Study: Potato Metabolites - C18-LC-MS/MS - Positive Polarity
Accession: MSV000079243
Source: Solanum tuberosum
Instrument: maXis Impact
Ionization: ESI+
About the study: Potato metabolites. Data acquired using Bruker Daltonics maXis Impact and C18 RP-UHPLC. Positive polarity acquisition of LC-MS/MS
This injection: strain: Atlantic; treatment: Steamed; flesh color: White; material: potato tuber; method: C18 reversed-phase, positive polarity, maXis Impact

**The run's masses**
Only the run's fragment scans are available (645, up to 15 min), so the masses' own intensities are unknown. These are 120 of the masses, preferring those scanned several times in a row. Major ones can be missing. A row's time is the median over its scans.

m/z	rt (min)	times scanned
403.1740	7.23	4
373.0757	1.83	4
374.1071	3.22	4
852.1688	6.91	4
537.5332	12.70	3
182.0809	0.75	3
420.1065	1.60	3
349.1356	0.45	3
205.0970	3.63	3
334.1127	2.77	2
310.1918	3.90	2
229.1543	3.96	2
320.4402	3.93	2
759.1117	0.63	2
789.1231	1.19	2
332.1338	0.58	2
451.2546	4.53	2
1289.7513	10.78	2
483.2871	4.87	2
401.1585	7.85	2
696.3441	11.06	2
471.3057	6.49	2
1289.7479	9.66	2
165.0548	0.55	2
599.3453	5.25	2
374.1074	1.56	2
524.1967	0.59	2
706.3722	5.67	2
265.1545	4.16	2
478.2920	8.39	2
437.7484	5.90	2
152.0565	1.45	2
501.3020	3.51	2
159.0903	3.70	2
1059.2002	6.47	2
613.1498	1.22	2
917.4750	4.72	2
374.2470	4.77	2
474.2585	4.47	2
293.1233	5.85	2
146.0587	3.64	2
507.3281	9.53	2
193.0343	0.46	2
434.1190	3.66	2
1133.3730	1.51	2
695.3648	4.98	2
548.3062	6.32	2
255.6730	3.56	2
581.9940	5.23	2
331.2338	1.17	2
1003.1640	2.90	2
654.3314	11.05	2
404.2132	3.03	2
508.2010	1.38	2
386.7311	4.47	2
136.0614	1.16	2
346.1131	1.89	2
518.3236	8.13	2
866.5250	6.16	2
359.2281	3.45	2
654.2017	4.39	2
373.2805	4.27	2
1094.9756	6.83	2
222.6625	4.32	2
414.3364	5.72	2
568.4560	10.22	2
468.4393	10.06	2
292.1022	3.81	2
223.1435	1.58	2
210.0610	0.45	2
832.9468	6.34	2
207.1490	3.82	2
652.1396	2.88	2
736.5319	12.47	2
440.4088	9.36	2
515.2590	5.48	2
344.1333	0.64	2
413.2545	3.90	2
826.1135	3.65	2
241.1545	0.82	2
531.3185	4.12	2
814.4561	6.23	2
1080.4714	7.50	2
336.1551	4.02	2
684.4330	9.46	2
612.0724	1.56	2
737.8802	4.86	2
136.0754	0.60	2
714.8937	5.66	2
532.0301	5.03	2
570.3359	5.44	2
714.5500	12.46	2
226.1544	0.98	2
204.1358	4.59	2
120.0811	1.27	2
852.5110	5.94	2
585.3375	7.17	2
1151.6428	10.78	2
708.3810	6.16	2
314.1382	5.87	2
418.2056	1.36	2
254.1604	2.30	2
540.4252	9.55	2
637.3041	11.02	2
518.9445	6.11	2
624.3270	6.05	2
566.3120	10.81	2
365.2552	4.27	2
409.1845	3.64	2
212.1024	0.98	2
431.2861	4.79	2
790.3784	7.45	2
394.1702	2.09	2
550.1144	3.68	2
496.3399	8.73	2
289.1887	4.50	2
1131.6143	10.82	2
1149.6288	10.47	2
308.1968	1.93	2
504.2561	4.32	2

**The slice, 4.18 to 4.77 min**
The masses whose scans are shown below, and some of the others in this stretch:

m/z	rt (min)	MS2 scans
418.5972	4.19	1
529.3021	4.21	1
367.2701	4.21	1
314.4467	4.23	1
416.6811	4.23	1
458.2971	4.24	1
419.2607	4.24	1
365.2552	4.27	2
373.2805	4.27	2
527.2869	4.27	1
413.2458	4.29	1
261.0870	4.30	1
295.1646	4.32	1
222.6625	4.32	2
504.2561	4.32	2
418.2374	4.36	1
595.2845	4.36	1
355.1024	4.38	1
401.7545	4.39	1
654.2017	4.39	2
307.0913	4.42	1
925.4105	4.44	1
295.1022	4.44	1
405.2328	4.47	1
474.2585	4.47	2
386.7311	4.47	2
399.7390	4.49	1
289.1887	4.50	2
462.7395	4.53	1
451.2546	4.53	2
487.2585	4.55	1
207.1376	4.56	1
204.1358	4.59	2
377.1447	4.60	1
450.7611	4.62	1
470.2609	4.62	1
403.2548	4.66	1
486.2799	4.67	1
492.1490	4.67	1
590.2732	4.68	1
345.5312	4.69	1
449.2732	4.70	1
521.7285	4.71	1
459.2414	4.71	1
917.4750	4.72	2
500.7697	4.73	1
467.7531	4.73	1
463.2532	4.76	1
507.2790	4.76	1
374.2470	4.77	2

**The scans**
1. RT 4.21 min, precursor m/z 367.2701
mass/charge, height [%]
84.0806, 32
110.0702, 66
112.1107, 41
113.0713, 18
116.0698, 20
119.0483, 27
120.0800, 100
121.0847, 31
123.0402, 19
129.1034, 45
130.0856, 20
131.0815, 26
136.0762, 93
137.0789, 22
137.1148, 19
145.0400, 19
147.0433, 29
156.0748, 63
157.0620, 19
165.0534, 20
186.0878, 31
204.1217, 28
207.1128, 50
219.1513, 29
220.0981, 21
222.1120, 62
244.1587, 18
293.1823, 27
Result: Best ion formula, uncertain: C19H35N4O3+. A better scan would help confirm this. Confidence 0.66.
Peak assignments: 222.1120: C12H16NO3+ | 207.1128: C11H15N2O2+ | 165.0534: C9H9O3+ | 157.0620: C9H7N3+• | 147.0433: C9H7O2+ | 145.0400: C8H5N2O+ | 131.0815: C5H11N2O2+ | 130.0856: C6H12NO2+ | 119.0483: C8H7O+ | 116.0698: C5H10NO2+ | 113.0713: C5H9N2O+ | 112.1107: C7H14N+ | 110.0702: C5H8N3+ | 84.0806: C5H10N+
Ranked candidates for C19H34N4O3 [M+H]+: NCCCNCCCCNCCCNC(=O)CCc1ccc(O)c(O)c1: 0.25 | none of these: 0.75

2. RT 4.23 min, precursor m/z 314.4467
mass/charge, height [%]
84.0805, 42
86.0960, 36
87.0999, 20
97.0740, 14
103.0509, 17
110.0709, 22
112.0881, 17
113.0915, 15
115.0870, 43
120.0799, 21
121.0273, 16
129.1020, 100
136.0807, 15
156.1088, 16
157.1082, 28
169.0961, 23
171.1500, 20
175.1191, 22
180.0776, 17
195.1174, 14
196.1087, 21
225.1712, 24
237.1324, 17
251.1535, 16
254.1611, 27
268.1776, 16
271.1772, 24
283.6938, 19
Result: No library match. Formula: undetermined. By mass alone: 86.0960 C5H12N+, 84.0805 C5H10N+. Possible markers: 86.0960 (leucine or isoleucine immonium), 84.0805 (lysine or pipecolate immonium).

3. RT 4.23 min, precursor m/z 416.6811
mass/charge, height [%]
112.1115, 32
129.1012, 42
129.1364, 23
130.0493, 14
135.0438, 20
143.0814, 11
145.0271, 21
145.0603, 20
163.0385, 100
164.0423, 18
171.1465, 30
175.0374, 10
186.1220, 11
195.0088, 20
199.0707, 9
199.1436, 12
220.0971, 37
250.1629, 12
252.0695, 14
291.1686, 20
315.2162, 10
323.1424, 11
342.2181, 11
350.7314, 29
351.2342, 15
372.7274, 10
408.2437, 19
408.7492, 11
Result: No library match. Formula: undetermined. By mass alone: 145.0603 C5H9N2O3+, 130.0493 C5H8NO3+, 112.1115 C7H14N+.

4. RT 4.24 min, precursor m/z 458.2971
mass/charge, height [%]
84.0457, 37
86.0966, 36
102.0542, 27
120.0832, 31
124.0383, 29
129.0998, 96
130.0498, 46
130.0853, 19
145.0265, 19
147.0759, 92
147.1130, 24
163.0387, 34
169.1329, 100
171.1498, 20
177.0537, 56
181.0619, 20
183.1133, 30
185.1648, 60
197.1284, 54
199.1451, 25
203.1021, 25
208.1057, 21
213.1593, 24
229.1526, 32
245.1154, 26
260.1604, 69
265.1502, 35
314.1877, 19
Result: Best ion formula, uncertain: C21H40N5O6+. Confidence 0.56.
Peak assignments: 265.1502: C9H21N4O5+ | 245.1154: C15H17O3+ | 213.1593: C11H21N2O2+ | 203.1021: C8H15N2O4+ | 197.1284: C10H17N2O2+ | 185.1648: C10H21N2O+ | 181.0619: C11H7N3+• | 177.0537: C10H9O3+ | 169.1329: C9H17N2O+ | 163.0387: C9H7O3+ | 147.1130: C6H15N2O2+ | 147.0759: C5H11N2O3+ | 130.0853: C6H12NO2+ | 130.0498: C5H8NO3+ | 124.0383: C6H6NO2+ | 102.0542: C4H8NO2+ | 86.0966: C5H12N+
Ranked candidates for C21H39N5O6 [M+H]+: CCC(C)C(NC(=O)C(NC(=O)C(N)C(C)C)C(C)C)C(=O)NC(CCC(N)=O)C(=O)O: 0.14 | CCC(C)C(NC(=O)C(NC(=O)C(NC(=O)CN)C(C)C)C(C)C)C(=O)NC(C)C(=O)O: 0.04 | none of these: 0.82

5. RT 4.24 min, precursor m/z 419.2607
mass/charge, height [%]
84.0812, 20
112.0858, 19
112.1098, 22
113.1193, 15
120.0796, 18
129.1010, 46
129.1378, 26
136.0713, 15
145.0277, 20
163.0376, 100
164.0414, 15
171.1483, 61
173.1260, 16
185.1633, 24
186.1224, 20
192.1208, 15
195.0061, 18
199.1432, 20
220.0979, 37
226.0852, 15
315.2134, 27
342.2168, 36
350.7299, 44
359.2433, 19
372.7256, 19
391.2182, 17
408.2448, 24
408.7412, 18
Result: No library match. Formula: undetermined. By mass alone: 129.1378 C7H17N2+, 112.0858 C5H10N3+, 84.0812 C5H10N+. Possible markers: 84.0812 (lysine or pipecolate immonium).

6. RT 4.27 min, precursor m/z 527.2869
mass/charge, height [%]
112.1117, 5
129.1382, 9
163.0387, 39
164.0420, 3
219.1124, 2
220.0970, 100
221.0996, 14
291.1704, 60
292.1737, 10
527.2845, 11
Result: Tentatively O=C(C=Cc1ccc(O)c(O)c1)NCCCNCCCCNCCCNC(=O)C=Cc1ccc(O)c(O)c1 (C28H38N4O6, [M+H]+). Confidence 0.64.
Peak assignments: 527.2845: C28H39N4O6+ (precursor) | 291.1704: C16H23N2O3+ | 220.0970: C12H14NO3+ | 163.0387: C9H7O3+ | 129.1382: C7H17N2+ | 112.1117: C7H14N+
Ranked candidates for C28H38N4O6 [M+H]+: O=C(C=Cc1ccc(O)c(O)c1)NCCCNCCCCNCCCNC(=O)C=Cc1ccc(O)c(O)c1: 0.64 | NCCCNCCCCN(CCCNC(=O)C=Cc1ccc(O)c(O)c1)C(=O)C=Cc1ccc(O)c(O)c1: 0.04 | NCCCN(CCCCN(CCCN)C(=O)C=Cc1ccc(O)c(O)c1)C(=O)C=Cc1ccc(O)c(O)c1: 0.04 | none of these: 0.28

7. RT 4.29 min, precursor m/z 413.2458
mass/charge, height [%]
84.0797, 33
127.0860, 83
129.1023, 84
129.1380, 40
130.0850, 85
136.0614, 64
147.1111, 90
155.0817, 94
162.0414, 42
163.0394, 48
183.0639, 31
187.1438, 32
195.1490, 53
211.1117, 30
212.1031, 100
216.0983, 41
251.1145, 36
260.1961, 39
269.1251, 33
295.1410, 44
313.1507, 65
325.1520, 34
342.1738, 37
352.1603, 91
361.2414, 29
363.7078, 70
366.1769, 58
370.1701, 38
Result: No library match. Formula: undetermined. By mass alone: 129.1380 C7H17N2+, 84.0797 C5H10N+. Possible markers: 84.0797 (lysine or pipecolate immonium).

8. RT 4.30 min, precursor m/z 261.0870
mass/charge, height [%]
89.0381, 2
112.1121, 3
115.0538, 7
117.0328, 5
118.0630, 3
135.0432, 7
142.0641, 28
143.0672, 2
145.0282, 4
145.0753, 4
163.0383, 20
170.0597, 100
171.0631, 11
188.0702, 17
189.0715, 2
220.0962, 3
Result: Tentatively O=C(O)C1Cc2c([nH]c3ccccc23)C(C(=O)O)N1 (C13H12N2O4, [M+H]+). Confidence 0.58.
Peak assignments: 188.0702: C11H10NO2+ loss of C2H3NO2 | 170.0597: C11H8NO+ loss of C2H5NO3 | 163.0383: C9H7O3+ loss of C4H6N2O | 145.0282: C9H5O2+ | 142.0641: C10H8N+ | 135.0432: C8H7O2+ | 117.0328: C8H5O+ | 115.0538: C9H7+
Ranked candidates for C13H12N2O4 [M+H]+: O=C(O)C1Cc2c([nH]c3ccccc23)C(C(=O)O)N1: 0.58 | none of these: 0.42

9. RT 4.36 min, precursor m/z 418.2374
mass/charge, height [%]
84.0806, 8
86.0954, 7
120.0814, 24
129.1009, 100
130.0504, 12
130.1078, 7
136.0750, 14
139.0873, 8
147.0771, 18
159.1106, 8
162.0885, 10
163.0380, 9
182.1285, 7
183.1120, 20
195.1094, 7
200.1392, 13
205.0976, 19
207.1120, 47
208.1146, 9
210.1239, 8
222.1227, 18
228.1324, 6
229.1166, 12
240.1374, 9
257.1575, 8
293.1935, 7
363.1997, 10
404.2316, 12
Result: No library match. Formula: undetermined. By mass alone: 86.0954 C5H12N+, 84.0806 C5H10N+.

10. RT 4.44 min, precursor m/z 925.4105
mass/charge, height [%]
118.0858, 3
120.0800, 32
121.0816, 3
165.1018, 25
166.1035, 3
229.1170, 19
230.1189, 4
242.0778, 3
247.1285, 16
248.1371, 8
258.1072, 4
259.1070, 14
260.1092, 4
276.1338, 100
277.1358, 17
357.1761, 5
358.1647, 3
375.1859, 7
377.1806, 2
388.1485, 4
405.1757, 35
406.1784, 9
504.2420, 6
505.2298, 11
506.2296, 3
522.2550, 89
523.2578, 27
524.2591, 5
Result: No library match. Formula: undetermined. By mass alone: 165.1018 C9H13N2O+.

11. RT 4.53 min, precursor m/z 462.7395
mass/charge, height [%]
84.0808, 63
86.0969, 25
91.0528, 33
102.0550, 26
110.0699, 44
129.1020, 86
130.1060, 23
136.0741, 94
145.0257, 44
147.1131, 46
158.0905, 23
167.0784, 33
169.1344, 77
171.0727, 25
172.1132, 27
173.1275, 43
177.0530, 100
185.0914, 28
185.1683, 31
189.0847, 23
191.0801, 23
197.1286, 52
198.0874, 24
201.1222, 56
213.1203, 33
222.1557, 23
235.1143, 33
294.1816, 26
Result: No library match. Formula: undetermined. By mass alone: 110.0699 C5H8N3+, 102.0550 C4H8NO2+, 86.0969 C5H12N+, 84.0808 C5H10N+. Possible markers: 110.0699 (histidine immonium), 86.0969 (leucine or isoleucine immonium), 84.0808 (lysine or pipecolate immonium).

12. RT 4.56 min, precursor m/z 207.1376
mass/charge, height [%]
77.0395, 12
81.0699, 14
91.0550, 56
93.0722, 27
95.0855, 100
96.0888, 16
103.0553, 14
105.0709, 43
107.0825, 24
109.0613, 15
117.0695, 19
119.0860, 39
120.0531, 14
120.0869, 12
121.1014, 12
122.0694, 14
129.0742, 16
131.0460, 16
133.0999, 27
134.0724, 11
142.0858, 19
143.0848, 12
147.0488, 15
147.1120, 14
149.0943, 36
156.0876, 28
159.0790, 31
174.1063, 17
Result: Composition C13H19O2+; not identified further.

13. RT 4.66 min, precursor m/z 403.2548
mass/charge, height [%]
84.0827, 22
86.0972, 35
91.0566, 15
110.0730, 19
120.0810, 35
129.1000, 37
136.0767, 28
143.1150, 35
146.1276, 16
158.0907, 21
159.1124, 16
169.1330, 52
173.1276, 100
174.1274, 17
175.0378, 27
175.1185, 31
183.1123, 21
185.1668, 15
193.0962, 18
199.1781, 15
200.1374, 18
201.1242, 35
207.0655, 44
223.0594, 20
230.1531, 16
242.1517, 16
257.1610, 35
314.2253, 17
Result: Best ion formula, uncertain: C18H35N4O6+. A better scan would help confirm this. Confidence 0.73.
Peak assignments: 242.1517: C16H20NO+ | 230.1531: C15H20NO+ | 201.1242: C12H15N3+• | 200.1374: C9H18N3O2+ | 193.0962: C10H13N2O2+ | 183.1123: C9H15N2O2+ | 175.1185: C6H15N4O2+ | 175.0378: C10H7O3+ | 174.1274: C12H16N+ | 173.1276: C8H17N2O2+ | 169.1330: C9H17N2O+ | 159.1124: C7H15N2O2+ | 146.1276: C6H16N3O+

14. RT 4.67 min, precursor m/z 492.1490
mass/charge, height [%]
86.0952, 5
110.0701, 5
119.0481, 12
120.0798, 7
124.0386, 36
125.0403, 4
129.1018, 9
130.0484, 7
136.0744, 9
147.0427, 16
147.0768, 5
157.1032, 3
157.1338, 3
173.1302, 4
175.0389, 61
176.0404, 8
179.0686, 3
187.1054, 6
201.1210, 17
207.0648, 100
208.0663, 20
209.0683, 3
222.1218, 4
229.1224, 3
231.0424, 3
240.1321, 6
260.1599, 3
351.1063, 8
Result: Ion C23H26NO11+, likely [M+H]+ of C23H25NO11; structure open. Confidence 0.90.
Peak assignments: 351.1063: C17H19O8+ | 207.0648: C11H11O4+ | 175.0389: C10H7O3+ | 147.0427: C9H7O2+ | 136.0744: C8H10NO+ | 130.0484: C5H8NO3+ | 124.0386: C6H6NO2+ | 119.0481: C8H7O+ | 86.0952: C5H12N+
Ranked candidates for C23H25NO11 [M+H]+: COc1cc(C=CC(=O)OCC2OC(OC(=O)c3cccnc3)C(O)C(O)C2O)cc(OC)c1O (in silico): 0.22 | none of these: 0.78

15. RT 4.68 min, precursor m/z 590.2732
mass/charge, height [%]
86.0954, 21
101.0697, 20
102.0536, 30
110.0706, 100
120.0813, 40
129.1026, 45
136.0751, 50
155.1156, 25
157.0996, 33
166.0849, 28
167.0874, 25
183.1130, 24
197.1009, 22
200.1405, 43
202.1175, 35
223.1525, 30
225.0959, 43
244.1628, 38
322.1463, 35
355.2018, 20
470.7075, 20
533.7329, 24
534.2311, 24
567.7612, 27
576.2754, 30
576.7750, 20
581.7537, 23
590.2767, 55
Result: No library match. Formula: undetermined. By mass alone: 157.0996 C12H13+, 110.0706 C5H8N3+, 102.0536 C4H8NO2+, 101.0697 C4H9N2O+, 86.0954 C5H12N+. Possible markers: 110.0706 (histidine immonium), 86.0954 (leucine or isoleucine immonium).

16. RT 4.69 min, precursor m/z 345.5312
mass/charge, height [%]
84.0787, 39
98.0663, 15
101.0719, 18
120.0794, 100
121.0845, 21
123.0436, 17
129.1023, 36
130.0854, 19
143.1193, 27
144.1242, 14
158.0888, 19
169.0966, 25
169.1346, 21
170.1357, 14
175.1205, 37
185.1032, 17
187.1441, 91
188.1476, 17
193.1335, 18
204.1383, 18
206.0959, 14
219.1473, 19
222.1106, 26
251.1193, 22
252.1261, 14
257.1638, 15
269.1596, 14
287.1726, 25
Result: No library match. Formula: undetermined. By mass alone: 123.0436 C7H7O2+.

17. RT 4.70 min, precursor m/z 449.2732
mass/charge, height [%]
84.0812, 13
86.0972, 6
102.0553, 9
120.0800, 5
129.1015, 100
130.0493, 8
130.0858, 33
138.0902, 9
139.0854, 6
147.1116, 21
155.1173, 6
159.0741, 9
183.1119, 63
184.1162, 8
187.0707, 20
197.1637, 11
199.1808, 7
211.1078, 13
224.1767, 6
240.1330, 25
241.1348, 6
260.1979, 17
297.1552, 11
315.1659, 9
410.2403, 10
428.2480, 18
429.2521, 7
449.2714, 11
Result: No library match. Formula: undetermined. By mass alone: 147.1116 C6H15N2O2+, 130.0858 C6H12NO2+, 130.0493 C5H8NO3+, 102.0553 C4H8NO2+, 84.0812 C5H10N+.

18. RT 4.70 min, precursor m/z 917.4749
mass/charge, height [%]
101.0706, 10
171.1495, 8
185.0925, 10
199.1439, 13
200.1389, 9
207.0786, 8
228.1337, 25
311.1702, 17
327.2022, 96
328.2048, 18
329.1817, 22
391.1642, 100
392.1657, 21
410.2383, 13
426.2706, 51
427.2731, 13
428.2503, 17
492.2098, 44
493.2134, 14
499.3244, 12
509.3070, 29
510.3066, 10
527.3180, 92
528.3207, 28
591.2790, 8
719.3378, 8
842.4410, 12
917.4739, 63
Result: Ion C39H69N10O13S+, likely [M+H]+ of C39H68N10O13S; structure open. Confidence 0.78.
Peak assignments: 917.4739: C39H69N10O13S+ (precursor) | 842.4410: C37H64N9O11S+ loss of C2H5NO2 | 200.1389: C9H18N3O2+ | 199.1439: C10H19N2O2+ | 101.0706: C4H9N2O+
Ranked candidates for C39H68N10O13S [M+H]+: CSCCC(NC(=O)C(CO)NC(=O)C1CCCN1C(=O)C(NC(=O)C(NC(=O)C(CCC(N)=O)NC(=O)C(NC(=O)C(N)C(C)C)C(C)C)C(C)C)C(C)O)C(=O)NCC(=O)O (in silico): 0.15 | none of these: 0.85

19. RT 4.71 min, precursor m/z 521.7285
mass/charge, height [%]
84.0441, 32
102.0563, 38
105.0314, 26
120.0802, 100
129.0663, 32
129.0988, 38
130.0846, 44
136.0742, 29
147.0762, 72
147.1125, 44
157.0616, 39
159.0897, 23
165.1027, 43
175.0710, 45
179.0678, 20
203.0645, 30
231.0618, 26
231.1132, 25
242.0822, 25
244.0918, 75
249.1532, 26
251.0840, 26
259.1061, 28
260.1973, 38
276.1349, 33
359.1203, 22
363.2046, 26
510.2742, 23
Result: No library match. Formula: undetermined. By mass alone: 84.0441 C4H6NO+. Possible markers: 84.0441 (glutamate or glutamine fragment).

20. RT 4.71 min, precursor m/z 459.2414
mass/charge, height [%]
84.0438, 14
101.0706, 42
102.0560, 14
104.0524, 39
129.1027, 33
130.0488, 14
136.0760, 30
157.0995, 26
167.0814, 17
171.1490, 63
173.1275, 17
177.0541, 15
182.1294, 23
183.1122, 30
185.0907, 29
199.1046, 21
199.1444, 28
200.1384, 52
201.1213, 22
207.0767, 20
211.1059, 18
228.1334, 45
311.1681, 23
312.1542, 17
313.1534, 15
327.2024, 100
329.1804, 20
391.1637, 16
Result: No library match. Formula: undetermined. By mass alone: 171.1490 C9H19N2O+, 136.0760 C8H10NO+, 130.0488 C5H8NO3+, 101.0706 C4H9N2O+, 84.0438 C4H6NO+. Possible markers: 136.0760 (tyrosine immonium).

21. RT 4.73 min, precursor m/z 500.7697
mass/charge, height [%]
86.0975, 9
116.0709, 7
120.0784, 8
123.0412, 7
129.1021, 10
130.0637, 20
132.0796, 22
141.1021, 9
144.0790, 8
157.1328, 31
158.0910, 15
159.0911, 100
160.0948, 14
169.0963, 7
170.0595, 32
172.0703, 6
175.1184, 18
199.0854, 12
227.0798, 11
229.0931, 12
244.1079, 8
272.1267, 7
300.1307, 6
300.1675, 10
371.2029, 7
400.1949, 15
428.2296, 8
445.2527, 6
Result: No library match. Formula: undetermined. By mass alone: 172.0703 C6H10N3O3+, 159.0911 C10H11N2+, 158.0910 C6H12N3O2+, 141.1021 C7H13N2O+, 132.0796 C9H10N+, 130.0637 C9H8N+, 116.0709 C5H10NO2+. Possible markers: 159.0911 (tryptophan immonium), 130.0637 (indole methylene).

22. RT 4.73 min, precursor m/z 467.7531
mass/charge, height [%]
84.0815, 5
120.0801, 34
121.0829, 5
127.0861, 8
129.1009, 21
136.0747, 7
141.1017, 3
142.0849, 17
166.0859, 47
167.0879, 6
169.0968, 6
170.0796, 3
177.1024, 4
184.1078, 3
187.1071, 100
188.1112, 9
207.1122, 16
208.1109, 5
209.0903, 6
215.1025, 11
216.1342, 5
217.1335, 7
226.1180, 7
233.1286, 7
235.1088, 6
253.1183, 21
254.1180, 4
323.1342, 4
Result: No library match. Formula: undetermined. By mass alone: 127.0861 C6H11N2O+.

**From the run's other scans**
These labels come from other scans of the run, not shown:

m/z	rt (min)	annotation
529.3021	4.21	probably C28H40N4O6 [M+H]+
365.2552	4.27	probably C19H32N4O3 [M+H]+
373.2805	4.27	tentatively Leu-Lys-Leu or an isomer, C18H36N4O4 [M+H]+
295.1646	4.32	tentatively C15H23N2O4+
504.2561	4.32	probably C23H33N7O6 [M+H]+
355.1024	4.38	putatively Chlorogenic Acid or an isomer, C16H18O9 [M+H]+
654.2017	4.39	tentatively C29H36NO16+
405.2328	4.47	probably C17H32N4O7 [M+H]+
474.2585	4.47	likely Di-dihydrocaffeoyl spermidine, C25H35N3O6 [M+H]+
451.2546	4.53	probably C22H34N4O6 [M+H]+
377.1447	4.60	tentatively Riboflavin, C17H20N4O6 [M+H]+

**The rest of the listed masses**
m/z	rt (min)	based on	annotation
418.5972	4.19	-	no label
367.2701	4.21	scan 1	tentatively C19H35N4O3+
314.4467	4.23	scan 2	no label
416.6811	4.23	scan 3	no label
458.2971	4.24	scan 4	tentatively C21H40N5O6+
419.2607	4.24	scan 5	no label
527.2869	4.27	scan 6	tentatively O=C(C=Cc1ccc(O)c(O)c1)NCCCNCCCCNCCCNC(=O)C=Cc1ccc(O)c(O)c1, C28H38N4O6 [M+H]+
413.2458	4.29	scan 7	no label
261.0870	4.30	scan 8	tentatively O=C(O)C1Cc2c([nH]c3ccccc23)C(C(=O)O)N1, C13H12N2O4 [M+H]+
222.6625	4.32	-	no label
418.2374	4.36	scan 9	no label
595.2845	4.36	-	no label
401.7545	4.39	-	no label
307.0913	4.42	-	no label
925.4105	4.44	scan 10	no label
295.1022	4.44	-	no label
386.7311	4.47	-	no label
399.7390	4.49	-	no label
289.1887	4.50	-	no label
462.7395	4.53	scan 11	no label
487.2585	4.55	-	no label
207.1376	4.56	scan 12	probably C13H19O2+
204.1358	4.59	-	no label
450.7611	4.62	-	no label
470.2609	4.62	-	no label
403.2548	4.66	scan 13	tentatively C18H35N4O6+
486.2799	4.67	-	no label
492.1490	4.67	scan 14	probably C23H25NO11 [M+H]+
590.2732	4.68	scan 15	no label
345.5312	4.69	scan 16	no label
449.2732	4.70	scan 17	no label
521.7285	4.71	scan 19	no label
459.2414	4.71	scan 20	no label
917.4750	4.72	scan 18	probably C39H68N10O13S [M+H]+
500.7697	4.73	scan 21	no label
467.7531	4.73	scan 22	no label
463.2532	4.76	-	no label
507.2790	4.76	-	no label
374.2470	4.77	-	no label